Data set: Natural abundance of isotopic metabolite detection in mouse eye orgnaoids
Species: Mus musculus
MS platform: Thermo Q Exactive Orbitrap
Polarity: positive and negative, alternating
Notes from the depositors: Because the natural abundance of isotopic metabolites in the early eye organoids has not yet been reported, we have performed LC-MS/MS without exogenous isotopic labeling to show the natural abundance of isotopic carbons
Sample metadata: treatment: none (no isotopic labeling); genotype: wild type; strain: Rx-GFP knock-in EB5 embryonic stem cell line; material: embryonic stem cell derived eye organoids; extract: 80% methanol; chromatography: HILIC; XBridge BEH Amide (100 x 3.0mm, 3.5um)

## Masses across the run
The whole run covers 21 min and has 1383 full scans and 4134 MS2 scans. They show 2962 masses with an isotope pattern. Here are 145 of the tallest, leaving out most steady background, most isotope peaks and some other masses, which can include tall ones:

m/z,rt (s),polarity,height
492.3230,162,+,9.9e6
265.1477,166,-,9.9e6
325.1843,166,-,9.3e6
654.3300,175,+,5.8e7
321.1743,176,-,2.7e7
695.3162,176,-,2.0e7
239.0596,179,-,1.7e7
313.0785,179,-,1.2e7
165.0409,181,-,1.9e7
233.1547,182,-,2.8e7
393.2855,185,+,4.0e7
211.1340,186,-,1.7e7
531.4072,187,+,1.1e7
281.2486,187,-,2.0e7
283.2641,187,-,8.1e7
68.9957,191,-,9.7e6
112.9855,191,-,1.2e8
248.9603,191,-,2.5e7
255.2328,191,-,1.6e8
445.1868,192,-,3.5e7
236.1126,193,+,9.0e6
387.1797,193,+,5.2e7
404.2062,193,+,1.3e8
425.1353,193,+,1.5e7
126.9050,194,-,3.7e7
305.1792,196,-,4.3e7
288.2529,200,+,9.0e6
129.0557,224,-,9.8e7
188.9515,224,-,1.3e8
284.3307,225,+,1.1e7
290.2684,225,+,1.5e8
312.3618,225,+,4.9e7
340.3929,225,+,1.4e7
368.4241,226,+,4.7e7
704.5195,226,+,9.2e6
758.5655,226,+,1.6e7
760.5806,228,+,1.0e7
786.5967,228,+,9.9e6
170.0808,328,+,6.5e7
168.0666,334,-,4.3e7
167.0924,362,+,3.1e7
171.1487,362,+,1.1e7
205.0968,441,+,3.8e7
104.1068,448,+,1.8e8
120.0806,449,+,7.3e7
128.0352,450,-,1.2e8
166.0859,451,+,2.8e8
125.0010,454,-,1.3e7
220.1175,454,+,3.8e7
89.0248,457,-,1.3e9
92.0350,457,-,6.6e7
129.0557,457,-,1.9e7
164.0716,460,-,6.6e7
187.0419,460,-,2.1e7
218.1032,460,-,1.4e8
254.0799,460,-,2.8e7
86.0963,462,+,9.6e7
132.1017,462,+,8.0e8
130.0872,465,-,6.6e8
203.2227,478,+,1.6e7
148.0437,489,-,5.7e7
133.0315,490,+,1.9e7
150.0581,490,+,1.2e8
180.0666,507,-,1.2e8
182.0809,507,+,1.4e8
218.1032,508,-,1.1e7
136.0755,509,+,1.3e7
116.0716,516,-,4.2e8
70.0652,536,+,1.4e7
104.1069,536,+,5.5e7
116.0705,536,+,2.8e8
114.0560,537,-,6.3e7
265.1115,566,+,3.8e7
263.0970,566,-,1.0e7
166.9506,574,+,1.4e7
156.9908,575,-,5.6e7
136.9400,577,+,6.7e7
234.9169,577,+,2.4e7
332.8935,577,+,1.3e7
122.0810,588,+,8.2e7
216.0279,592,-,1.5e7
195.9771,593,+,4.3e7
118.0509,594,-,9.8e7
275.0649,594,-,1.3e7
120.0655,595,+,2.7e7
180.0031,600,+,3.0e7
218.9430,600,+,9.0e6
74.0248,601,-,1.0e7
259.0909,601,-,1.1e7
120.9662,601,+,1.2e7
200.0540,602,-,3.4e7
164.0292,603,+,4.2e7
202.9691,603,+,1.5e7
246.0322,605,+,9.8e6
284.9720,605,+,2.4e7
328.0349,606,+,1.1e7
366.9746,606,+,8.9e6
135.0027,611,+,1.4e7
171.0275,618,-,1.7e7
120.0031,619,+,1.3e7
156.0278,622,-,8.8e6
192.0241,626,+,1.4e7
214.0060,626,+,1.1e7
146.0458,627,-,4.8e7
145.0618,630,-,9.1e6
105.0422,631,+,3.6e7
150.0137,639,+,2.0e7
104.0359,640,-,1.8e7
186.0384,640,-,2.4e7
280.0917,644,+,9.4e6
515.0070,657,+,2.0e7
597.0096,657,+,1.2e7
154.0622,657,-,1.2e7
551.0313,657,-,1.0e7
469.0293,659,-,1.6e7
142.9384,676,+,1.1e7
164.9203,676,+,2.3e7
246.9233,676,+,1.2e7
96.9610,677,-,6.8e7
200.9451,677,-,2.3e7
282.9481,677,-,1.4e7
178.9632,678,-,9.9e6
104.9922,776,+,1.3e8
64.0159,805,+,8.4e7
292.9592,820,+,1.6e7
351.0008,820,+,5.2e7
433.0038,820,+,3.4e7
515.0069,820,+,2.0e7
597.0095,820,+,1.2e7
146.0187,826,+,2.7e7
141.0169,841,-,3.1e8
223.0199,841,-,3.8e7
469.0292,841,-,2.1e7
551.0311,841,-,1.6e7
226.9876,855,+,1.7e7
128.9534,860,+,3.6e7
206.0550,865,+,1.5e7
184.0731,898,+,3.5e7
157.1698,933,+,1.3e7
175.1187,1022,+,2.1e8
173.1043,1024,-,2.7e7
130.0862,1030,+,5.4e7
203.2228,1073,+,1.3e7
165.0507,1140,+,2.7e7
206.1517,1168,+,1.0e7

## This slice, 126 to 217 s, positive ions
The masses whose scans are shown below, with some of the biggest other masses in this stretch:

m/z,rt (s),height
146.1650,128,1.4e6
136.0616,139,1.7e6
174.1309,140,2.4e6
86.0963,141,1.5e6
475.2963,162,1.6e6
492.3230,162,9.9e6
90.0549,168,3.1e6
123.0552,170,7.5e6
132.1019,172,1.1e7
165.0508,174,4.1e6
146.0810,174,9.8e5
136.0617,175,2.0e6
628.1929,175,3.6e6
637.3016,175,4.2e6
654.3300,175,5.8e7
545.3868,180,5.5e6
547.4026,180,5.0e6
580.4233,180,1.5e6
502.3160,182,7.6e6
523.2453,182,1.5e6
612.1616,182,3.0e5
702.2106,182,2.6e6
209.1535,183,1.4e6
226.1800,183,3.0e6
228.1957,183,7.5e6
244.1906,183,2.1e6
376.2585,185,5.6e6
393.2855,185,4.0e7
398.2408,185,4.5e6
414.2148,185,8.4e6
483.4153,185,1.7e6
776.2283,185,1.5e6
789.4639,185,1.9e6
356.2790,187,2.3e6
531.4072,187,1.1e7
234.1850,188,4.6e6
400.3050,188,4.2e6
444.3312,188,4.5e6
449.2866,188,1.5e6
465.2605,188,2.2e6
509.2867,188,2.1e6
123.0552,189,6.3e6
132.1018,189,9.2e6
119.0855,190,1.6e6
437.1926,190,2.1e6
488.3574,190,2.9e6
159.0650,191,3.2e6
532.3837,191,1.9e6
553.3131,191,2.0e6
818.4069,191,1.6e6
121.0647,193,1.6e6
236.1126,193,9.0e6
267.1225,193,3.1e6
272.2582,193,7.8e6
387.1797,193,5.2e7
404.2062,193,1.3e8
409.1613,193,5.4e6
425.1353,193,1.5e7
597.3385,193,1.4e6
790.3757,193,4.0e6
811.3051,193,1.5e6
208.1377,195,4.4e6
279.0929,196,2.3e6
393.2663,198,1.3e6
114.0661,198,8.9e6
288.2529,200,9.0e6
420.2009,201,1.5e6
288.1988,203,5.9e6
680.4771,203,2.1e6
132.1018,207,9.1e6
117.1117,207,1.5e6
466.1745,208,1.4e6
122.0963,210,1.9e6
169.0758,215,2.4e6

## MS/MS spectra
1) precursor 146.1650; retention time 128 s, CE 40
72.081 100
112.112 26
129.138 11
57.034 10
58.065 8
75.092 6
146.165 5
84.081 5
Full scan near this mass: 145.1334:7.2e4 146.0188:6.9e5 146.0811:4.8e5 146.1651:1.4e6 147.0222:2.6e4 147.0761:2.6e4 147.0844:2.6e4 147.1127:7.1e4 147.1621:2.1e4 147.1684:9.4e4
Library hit: spermidine; C7H19N3; [M+H]+; C(CCN)CNCCCN. Compound class: Organic nitrogen compounds > Organonitrogen compounds.
Peak formulas, by exact mass: 58.065 C3H8N+; 72.081 C4H10N+; 75.092 C3H11N2+; 129.138 C7H17N2+; 146.165 C7H20N3+ precursor

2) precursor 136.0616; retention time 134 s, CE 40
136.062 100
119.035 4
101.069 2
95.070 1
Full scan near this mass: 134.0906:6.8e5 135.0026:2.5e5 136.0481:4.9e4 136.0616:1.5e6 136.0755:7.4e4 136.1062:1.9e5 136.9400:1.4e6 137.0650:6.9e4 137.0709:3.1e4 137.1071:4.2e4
The ion is C5H6N5+. (p = 1.00).
Peak formulas, by exact mass: 119.035 C5H3N4+; 136.062 C5H6N5+ precursor

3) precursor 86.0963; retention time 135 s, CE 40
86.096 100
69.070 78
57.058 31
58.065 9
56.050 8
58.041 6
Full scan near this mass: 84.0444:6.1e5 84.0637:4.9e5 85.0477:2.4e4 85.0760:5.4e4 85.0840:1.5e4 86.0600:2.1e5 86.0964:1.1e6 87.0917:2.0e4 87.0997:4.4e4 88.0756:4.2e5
The ion is C5H12N+. (p = 1.00).
Peak formulas, by exact mass: 56.050 C3H6N+; 58.065 C3H8N+; 69.070 C5H9+; 86.096 C5H12N+ precursor

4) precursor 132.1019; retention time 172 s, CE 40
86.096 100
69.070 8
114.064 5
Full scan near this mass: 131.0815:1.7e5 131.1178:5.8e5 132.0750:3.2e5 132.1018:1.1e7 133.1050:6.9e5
C6H14NO2+; most likely C6H13NO2 as [M+H]+. No structure assigned. (p = 0.83). Likely class: Carboxylic acids and derivatives.
Peak formulas, by exact mass: 69.070 C5H9+; 86.096 C5H12N+

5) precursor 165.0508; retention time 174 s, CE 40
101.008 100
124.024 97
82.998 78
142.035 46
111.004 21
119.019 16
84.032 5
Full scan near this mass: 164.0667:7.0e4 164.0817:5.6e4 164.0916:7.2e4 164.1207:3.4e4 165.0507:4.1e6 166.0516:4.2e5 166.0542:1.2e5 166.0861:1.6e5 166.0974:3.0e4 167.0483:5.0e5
Likely magnesium adduct ion: MgC6H9N2O2+. (p = 0.87)

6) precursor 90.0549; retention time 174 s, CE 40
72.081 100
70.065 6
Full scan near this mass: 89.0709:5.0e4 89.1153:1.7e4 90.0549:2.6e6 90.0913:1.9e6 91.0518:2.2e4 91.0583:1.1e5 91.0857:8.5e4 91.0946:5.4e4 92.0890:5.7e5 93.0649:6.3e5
Best ion formula, uncertain: C3H8NO2+. Much of the strong signal is not assigned to this ion.

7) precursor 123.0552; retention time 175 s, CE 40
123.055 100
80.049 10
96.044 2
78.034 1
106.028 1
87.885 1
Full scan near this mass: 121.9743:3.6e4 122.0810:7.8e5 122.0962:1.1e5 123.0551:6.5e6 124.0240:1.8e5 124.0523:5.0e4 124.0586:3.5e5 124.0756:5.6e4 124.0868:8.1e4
Likely Nicotinamide, NC(=O)c1cccnc1 or a close isomer (C6H6N2O, [M+H]+). (p = 0.73). Likely class: Pyridines and derivatives.
Candidates for C6H6N2O [M+H]+, with the chance of each: Nicotinamide, NC(=O)c1cccnc1 (0.45); not listed (0.55)
Peak formulas, by exact mass: 78.034 C5H4N+; 80.049 C5H6N+; 96.044 C5H6NO+; 106.028 C6H4NO+; 123.055 C6H7N2O+ precursor

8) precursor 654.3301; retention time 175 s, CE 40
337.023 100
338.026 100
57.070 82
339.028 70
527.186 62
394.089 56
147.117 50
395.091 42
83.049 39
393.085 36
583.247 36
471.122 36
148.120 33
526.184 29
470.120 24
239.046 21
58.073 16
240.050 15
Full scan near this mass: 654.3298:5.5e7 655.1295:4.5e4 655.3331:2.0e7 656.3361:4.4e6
Best ion formula, uncertain: C33H54NO8P2+. A better scan would help confirm this. (p = 0.73).
Peak formulas, by exact mass: 57.070 C4H9+; 83.049 C5H7O+; 147.117 C11H15+; 239.046 C11H12O4P+; 337.023 C11H15O8P2+; 393.085 C15H23O8P2+; 471.122 C20H27NO8P2+•; 583.247 C28H43NO8P2+•

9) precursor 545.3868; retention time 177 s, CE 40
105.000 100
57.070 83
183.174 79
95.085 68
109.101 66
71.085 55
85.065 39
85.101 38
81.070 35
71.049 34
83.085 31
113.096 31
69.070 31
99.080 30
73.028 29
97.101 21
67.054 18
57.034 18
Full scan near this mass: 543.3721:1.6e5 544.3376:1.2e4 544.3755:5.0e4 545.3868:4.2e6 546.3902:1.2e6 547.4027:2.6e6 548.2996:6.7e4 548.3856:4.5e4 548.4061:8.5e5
The ion is C30H57O6S+. A better scan would help confirm this. (p = 0.94).
Peak formulas, by exact mass: 57.034 C3H5O+; 57.070 C4H9+; 67.054 C5H7+; 69.070 C5H9+; 71.049 C4H7O+; 71.085 C5H11+; 73.028 C3H5O2+; 81.070 C6H9+; 83.085 C6H11+; 85.065 C5H9O+; 85.101 C6H13+; 95.085 C7H11+; 97.101 C7H13+; 99.080 C6H11O+; 105.000 C3H5O2S+; 109.101 C8H13+; 113.096 C7H13O+; 183.174 C12H23O+

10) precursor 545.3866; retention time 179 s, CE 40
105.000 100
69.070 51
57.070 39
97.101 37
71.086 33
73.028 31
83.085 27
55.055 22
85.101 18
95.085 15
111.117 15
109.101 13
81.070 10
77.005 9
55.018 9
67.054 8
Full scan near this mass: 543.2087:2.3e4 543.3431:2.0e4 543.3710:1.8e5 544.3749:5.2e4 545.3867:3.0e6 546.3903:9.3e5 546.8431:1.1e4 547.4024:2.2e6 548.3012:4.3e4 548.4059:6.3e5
The ion is C30H57O6S+. A better scan would help confirm this. (p = 0.94).
Peak formulas, by exact mass: 55.018 C3H3O+; 55.055 C4H7+; 57.070 C4H9+; 67.054 C5H7+; 69.070 C5H9+; 71.086 C5H11+; 73.028 C3H5O2+; 77.005 C2H5OS+; 81.070 C6H9+; 83.085 C6H11+; 85.101 C6H13+; 95.085 C7H11+; 97.101 C7H13+; 105.000 C3H5O2S+; 109.101 C8H13+; 111.117 C8H15+

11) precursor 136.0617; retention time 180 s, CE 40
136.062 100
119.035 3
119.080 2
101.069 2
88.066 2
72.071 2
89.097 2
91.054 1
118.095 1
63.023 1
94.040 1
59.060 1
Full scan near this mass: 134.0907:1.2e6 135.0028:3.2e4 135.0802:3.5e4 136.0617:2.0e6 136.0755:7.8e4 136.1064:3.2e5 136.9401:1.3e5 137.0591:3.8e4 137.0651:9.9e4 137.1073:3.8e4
The ion is C5H6N5+.

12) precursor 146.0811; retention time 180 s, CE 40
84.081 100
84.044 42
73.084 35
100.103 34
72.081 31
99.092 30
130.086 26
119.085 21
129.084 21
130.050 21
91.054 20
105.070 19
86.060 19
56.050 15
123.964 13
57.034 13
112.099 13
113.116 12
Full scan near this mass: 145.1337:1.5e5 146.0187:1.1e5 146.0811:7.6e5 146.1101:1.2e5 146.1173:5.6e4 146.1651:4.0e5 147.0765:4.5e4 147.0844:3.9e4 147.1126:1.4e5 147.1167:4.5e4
C6H12NO3+; most likely C6H11NO3 as [M+H]+. No structure assigned.

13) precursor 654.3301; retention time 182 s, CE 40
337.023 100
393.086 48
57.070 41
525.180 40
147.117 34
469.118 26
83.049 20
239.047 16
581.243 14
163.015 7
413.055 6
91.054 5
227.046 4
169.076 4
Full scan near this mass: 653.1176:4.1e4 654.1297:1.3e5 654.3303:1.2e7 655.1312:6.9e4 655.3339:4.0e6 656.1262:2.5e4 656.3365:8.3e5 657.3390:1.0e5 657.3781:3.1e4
Best ion formula, uncertain: C33H54NO8P2+. (p = 0.59).
Candidates for C33H50O8P2 [M+NH4]+, with the chance of each: CC(C)(C)c1ccc(OP2(=O)OCC3(CO2)COP(=O)(Oc2ccc(C(C)(C)C)cc2C(C)(C)C)OC3)c(C(C)(C)C)c1 (0.35); not listed (0.65)
Peak formulas, by exact mass: 57.070 C4H9+; 83.049 C5H7O+; 91.054 C7H7+; 147.117 C11H15+; 163.015 C5H8O4P+; 227.046 C10H12O4P+; 239.047 C11H12O4P+; 337.023 C11H15O8P2+; 393.086 C15H23O8P2+; 413.055 C17H19O8P2+; 469.118 C21H27O8P2+; 525.180 C25H35O8P2+; 581.243 C29H43O8P2+

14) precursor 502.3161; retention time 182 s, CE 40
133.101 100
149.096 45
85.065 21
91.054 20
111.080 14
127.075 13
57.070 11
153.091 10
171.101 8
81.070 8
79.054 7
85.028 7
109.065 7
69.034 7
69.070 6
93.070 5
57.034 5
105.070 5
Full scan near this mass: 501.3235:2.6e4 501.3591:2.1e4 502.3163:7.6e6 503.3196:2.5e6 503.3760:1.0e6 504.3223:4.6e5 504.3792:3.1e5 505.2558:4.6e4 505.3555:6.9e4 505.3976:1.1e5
[M+NH4]+ of C29H40O6, probably CCCc1ccc(C2OC(C(O)CO)C3OC(c4ccc(CCC)cc4)OC(CCC)C3O2)cc1. (p = 0.80). Likely class: Benzene and substituted derivatives.
Candidates for C29H40O6 [M+NH4]+, with the chance of each: CCCc1ccc(C2OC(C(O)CO)C3OC(c4ccc(CCC)cc4)OC(CCC)C3O2)cc1 (0.80); not listed (0.20)
Peak formulas, by exact mass: 57.034 C3H5O+; 57.070 C4H9+; 69.034 C4H5O+; 69.070 C5H9+; 79.054 C6H7+; 81.070 C6H9+; 85.028 C4H5O2+; 85.065 C5H9O+; 91.054 C7H7+ benzyl/tropylium; 93.070 C7H9+; 105.070 C8H9+; 109.065 C7H9O+; 111.080 C7H11O+; 127.075 C7H11O2+; 133.101 C10H13+; 149.096 C10H13O+; 153.091 C9H13O2+; 171.101 C9H15O3+

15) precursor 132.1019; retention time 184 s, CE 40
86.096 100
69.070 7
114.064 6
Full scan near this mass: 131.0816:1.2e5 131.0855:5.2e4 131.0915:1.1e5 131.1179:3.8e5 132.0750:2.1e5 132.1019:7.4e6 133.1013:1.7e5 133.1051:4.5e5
C6H14NO2+; most likely C6H13NO2 as [M+H]+. No structure assigned. (p = 0.77). Likely class: Carboxylic acids and derivatives.
Candidates for C6H13NO2 [M+H]+, with the chance of each: Leucine, CC(C)CC(N)C(=O)O (0.34); Isoleucine, CCC(C)C(N)C(=O)O (0.07); not listed (0.59)
Peak formulas, by exact mass: 69.070 C5H9+; 86.096 C5H12N+

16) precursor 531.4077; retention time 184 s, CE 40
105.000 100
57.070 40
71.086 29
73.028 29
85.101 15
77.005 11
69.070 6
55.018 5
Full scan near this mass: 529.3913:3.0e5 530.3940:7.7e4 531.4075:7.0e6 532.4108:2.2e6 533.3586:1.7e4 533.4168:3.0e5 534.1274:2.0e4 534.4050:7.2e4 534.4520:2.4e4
Likely CCCCCCCCCCCCOC(=O)CCSCCC(=O)OCCCCCCC(O)CCCCC or a close isomer (C30H58O5S, [M+H]+). (p = 0.87). Likely class: Carboxylic acids and derivatives.
Peak formulas, by exact mass: 55.018 C3H3O+; 57.070 C4H9+; 69.070 C5H9+; 71.086 C5H11+; 73.028 C3H5O2+; 77.005 C2H5OS+; 85.101 C6H13+; 105.000 C3H5O2S+

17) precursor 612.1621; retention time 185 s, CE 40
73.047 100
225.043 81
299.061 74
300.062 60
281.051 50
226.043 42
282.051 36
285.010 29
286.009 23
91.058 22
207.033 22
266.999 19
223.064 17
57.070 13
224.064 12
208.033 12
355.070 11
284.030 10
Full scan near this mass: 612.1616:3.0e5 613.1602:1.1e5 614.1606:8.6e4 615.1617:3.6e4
Small ions: 57.070 C4H9+. No formula scored well. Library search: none.

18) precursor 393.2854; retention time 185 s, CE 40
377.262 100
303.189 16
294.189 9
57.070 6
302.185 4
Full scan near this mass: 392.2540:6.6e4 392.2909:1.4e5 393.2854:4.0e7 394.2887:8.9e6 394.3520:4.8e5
Best ion formula, uncertain: C21H37N4O3+. Much of the strong signal is not assigned to this ion.

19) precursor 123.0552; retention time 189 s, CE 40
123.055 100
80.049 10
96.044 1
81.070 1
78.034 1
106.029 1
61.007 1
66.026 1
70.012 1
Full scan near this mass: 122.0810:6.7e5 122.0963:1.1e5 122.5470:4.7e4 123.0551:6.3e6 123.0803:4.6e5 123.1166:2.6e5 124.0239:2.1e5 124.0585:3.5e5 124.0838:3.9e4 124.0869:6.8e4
Likely Nicotinamide, NC(=O)c1cccnc1 or a close isomer (C6H6N2O, [M+H]+). (p = 0.71). Likely class: Pyridines and derivatives.
Candidates for C6H6N2O [M+H]+, with the chance of each: Nicotinamide, NC(=O)c1cccnc1 (0.44); not listed (0.56)
Peak formulas, by exact mass: 78.034 C5H4N+; 80.049 C5H6N+; 96.044 C5H6NO+; 106.029 C6H4NO+; 123.055 C6H7N2O+ precursor

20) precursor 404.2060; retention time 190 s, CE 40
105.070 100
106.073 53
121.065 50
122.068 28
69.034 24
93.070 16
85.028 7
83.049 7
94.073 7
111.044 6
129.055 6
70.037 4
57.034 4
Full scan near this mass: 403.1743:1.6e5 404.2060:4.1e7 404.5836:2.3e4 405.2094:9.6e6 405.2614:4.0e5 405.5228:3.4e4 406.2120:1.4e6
C22H30NO6+; most likely C22H26O6 as [M+NH4]+. No structure assigned. (p = 0.74).
Candidates for C22H26O6 [M+NH4]+, with the chance of each: Cc1ccc(C2OC3COC(c4ccc(C)cc4)OC3C(C(O)CO)O2)cc1 (0.38); Cc1ccccc1C1(C)OC2COC(c3ccccc3)OC2C(C(O)CO)O1 (0.07); Cc1ccc(C2OCC(C(O)C(O)C3COC(c4ccc(C)cc4)O3)O2)cc1 (0.06); Cc1ccc(C2OCC(C3OC(c4ccc(C)cc4)OC3C(O)CO)O2)cc1 (0.05); Cc1ccccc1C1OC2COC(c3ccccc3C)OC2C(C(O)CO)O1 (0.03); not listed (0.41)
Peak formulas, by exact mass: 57.034 C3H5O+; 69.034 C4H5O+; 83.049 C5H7O+; 85.028 C4H5O2+; 93.070 C7H9+; 105.070 C8H9+; 111.044 C6H7O2+; 121.065 C8H9O+; 129.055 C6H9O3+

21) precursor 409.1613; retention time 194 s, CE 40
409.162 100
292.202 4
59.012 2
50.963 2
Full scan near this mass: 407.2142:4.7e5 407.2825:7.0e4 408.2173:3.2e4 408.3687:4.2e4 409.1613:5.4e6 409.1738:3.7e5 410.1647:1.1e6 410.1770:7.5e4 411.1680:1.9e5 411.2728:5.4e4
Elutes with scan 20, and the two masses fit one molecule, C22H26O6, as [M+NH4]+ there and [M+Na]+ here. So this ion is probably C22H26NaO6+.

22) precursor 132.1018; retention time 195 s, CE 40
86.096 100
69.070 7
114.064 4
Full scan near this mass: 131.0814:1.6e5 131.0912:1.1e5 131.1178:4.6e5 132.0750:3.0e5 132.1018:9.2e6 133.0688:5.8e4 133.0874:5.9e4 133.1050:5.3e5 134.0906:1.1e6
C6H14NO2+; most likely C6H13NO2 as [M+H]+. No structure assigned. (p = 0.86). Likely class: Carboxylic acids and derivatives.
Peak formulas, by exact mass: 69.070 C5H9+; 86.096 C5H12N+

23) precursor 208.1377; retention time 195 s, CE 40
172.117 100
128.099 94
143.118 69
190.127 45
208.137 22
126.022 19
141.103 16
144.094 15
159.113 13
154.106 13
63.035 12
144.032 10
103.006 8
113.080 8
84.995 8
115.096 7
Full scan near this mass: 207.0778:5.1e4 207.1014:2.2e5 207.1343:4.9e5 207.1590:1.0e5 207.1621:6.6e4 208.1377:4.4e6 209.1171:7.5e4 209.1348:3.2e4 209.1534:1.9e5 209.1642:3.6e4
Neutral losses: H2O to 190.127, 2 H2O to 172.117, 3 H2O to 154.106. No formula scored well. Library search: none.

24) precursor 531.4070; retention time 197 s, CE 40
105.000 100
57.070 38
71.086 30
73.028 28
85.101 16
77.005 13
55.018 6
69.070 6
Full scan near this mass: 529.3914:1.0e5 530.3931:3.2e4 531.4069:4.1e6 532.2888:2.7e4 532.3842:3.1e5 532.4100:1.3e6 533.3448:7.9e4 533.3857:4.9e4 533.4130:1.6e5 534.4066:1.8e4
Likely CCCCCCCCCCCCOC(=O)CCSCCC(=O)OCCCCCCC(O)CCCCC or a close isomer (C30H58O5S, [M+H]+). (p = 0.87). Likely class: Carboxylic acids and derivatives.
Peak formulas, by exact mass: 55.018 C3H3O+; 57.070 C4H9+; 69.070 C5H9+; 71.086 C5H11+; 73.028 C3H5O2+; 77.005 C2H5OS+; 85.101 C6H13+; 105.000 C3H5O2S+

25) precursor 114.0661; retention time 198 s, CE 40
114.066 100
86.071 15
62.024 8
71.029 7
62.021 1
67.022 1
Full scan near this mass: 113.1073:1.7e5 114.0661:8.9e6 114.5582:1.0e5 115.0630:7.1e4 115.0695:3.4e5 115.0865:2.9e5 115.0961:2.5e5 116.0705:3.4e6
C4H8N3O+; most likely C4H7N3O as [M+H]+. No structure assigned.

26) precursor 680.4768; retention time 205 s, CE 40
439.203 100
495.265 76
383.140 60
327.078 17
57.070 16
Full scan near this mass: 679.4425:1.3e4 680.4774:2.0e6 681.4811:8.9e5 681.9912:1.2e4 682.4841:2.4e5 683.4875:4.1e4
[M+NH4]+ of C42H63O4P, probably Tris(2,4-di-tert-butylphenyl)phosphate, CC(C)(C)c1ccc(OP(=O)(Oc2ccc(C(C)(C)C)cc2C(C)(C)C)Oc2ccc(C(C)(C)C)cc2C(C)(C)C)c(C(C)(C)C)c1. (p = 0.78). Likely class: Organic phosphoric acids and derivatives.
Candidates for C42H63O4P [M+NH4]+, with the chance of each: Tris(2,4-di-tert-butylphenyl)phosphate, CC(C)(C)c1ccc(OP(=O)(Oc2ccc(C(C)(C)C)cc2C(C)(C)C)Oc2ccc(C(C)(C)C)cc2C(C)(C)C)c(C(C)(C)C)c1 (0.78); not listed (0.22)
Peak formulas, by exact mass: 57.070 C4H9+; 327.078 C18H16O4P+; 383.140 C22H24O4P+; 439.203 C26H32O4P+; 495.265 C30H40O4P+

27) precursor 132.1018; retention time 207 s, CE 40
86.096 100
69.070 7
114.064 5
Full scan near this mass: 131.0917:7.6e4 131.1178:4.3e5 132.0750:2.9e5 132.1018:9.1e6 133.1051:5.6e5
C6H14NO2+; most likely C6H13NO2 as [M+H]+. No structure assigned. (p = 0.85). Likely class: Carboxylic acids and derivatives.
Peak formulas, by exact mass: 69.070 C5H9+; 86.096 C5H12N+

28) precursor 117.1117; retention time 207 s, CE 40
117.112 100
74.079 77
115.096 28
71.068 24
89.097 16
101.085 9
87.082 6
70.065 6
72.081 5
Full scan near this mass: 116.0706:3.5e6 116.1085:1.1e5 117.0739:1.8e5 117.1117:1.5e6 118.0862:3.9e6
Small ions: 72.081 C4H10N+, 70.065 C4H8N+. No formula scored well. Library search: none.

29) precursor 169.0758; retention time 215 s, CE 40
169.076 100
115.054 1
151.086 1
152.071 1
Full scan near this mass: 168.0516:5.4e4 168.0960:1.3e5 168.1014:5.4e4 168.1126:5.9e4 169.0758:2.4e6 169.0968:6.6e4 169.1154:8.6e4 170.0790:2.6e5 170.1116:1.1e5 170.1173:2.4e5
C11H9N2+; most likely C11H8N2 as [M+H]+. No structure assigned.

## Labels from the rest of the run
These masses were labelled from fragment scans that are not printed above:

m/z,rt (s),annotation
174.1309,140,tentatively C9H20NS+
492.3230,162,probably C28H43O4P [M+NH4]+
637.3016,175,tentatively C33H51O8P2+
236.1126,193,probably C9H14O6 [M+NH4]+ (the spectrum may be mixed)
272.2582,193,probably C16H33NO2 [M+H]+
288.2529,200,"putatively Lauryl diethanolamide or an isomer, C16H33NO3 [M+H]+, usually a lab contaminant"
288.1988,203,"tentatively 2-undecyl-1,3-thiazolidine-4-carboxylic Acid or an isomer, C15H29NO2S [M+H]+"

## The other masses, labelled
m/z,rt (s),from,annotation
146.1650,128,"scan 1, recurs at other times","putatively spermidine, C7H19N3 [M+H]+ (perhaps background, or a peak's tail)"
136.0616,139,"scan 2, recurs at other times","C5H6N5+ (perhaps background, or a peak's tail)"
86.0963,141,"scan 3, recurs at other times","C5H12N+ (perhaps background, or a peak's tail)"
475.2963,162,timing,probably [M+H]+ of the molecule that gives 492.3230 (C28H43O4P)
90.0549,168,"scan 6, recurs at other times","tentatively C3H8NO2+ (the spectrum may be mixed) (perhaps background, or a peak's tail)"
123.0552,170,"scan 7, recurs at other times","likely Nicotinamide or an isomer, C6H6N2O [M+H]+ (perhaps background, or a peak's tail)"
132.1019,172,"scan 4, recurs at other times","probably C6H13NO2 [M+H]+ (perhaps background, or a peak's tail)"
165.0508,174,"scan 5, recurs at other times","probably a magnesium adduct ion (perhaps background, or a peak's tail)"
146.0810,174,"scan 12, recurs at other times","probably C6H11NO3 [M+H]+ (perhaps background, or a peak's tail)"
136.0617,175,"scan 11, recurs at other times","probably C5H6N5+ (perhaps background, or a peak's tail)"
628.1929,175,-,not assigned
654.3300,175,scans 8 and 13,tentatively C33H54NO8P2+
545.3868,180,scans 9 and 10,probably C30H57O6S+
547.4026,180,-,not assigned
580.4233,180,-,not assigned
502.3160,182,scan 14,"likely CCCc1ccc(C2OC(C(O)CO)C3OC(c4ccc(CCC)cc4)OC(CCC)C3O2)cc1, C29H40O6 [M+NH4]+"
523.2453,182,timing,probably [M+K]+ of the molecule that gives 502.3160 (C29H40O6)
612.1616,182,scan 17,not assigned
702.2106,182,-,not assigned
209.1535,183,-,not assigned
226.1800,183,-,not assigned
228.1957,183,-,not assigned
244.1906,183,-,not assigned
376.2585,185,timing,probably [M+H]+ of the molecule that gives 393.2855 (tentatively C21H33N3O3)
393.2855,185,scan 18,"tentatively C21H37N4O3+ (the spectrum may be mixed), which with 376.2585, 398.2408, 414.2148 and 789.4639 fits [M+NH4]+ of C21H33N3O3"
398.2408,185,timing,probably [M+Na]+ of the molecule that gives 393.2855 (tentatively C21H33N3O3)
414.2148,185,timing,probably [M+K]+ of the molecule that gives 393.2855 (tentatively C21H33N3O3)
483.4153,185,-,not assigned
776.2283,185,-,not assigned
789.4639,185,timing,probably [2M+K]+ of the molecule that gives 393.2855 (tentatively C21H33N3O3)
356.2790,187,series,"probably a PEG-type polymer or detergent, in a series with steps of C2H4O"
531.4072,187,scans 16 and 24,"likely CCCCCCCCCCCCOC(=O)CCSCCC(=O)OCCCCCCC(O)CCCCC or an isomer, C30H58O5S [M+H]+, usually a lab contaminant"
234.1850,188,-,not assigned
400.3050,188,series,"probably a PEG-type polymer or detergent, in a series with steps of C2H4O"
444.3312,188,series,"probably a PEG-type polymer or detergent, in a series with steps of C2H4O"
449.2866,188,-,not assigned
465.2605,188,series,"probably a PEG-type polymer or detergent, in a series with steps of C2H4O"
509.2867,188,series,"probably a PEG-type polymer or detergent, in a series with steps of C2H4O"
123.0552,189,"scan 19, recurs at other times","likely Nicotinamide or an isomer, C6H6N2O [M+H]+ (perhaps background, or a peak's tail)"
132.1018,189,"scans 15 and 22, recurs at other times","probably C6H13NO2 [M+H]+ (perhaps background, or a peak's tail)"
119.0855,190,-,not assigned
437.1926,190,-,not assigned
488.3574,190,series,"probably a PEG-type polymer or detergent, in a series with steps of C2H4O"
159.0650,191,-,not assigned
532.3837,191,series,"probably a PEG-type polymer or detergent, in a series with steps of C2H4O"
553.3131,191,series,"probably a PEG-type polymer or detergent, in a series with steps of C2H4O"
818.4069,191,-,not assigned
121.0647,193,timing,probably an in-source fragment of the molecule that gives 404.2062 (C22H26O6)
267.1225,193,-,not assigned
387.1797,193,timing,probably [M+H]+ of the molecule that gives 404.2062 (C22H26O6)
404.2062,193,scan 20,probably C22H26O6 [M+NH4]+
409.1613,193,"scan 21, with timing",probably [M+Na]+ of the molecule that gives 404.2062 (C22H26O6)
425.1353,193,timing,probably [M+K]+ of the molecule that gives 404.2062 (C22H26O6)
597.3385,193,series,"probably a PEG-type polymer or detergent, in a series with steps of C2H4O"
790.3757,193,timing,probably [2M+NH4]+ of the molecule that gives 404.2062 (C22H26O6)
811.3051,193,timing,probably [2M+K]+ of the molecule that gives 404.2062 (C22H26O6)
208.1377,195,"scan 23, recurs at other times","not assigned (perhaps background, or a peak's tail)"
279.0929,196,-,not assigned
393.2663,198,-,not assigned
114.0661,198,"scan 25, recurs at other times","probably C4H7N3O [M+H]+ (perhaps background, or a peak's tail)"
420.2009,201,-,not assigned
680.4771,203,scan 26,"likely Tris(2,4-di-tert-butylphenyl)phosphate, C42H63O4P [M+NH4]+, usually a lab contaminant"
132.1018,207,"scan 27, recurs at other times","probably C6H13NO2 [M+H]+ (perhaps background, or a peak's tail)"
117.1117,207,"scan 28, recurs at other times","not assigned (perhaps background, or a peak's tail)"
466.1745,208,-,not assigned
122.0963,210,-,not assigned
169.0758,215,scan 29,probably C11H8N2 [M+H]+

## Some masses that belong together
- At 162 s, 2 masses probably come from one molecule, C28H43O4P: 492.3230 [M+NH4]+ and 475.2963 [M+H]+.
- At 182 s, 2 masses probably come from one molecule, likely CCCc1ccc(C2OC(C(O)CO)C3OC(c4ccc(CCC)cc4)OC(CCC)C3O2)cc1 (C29H40O6): 502.3160 [M+NH4]+ and 523.2453 [M+K]+.
- At 185 s, 5 masses probably come from one molecule, C21H33N3O3: 393.2855 [M+NH4]+, 376.2585 [M+H]+, 398.2408 [M+Na]+, 414.2148 [M+K]+ and 789.4639 [2M+K]+.
- At 193 s, 7 masses probably come from one molecule, C22H26O6: 404.2062 [M+NH4]+, 387.1797 [M+H]+, 409.1613 [M+Na]+, 425.1353 [M+K]+, 790.3757 [2M+NH4]+, 811.3051 [2M+K]+ and 121.0647 fragment.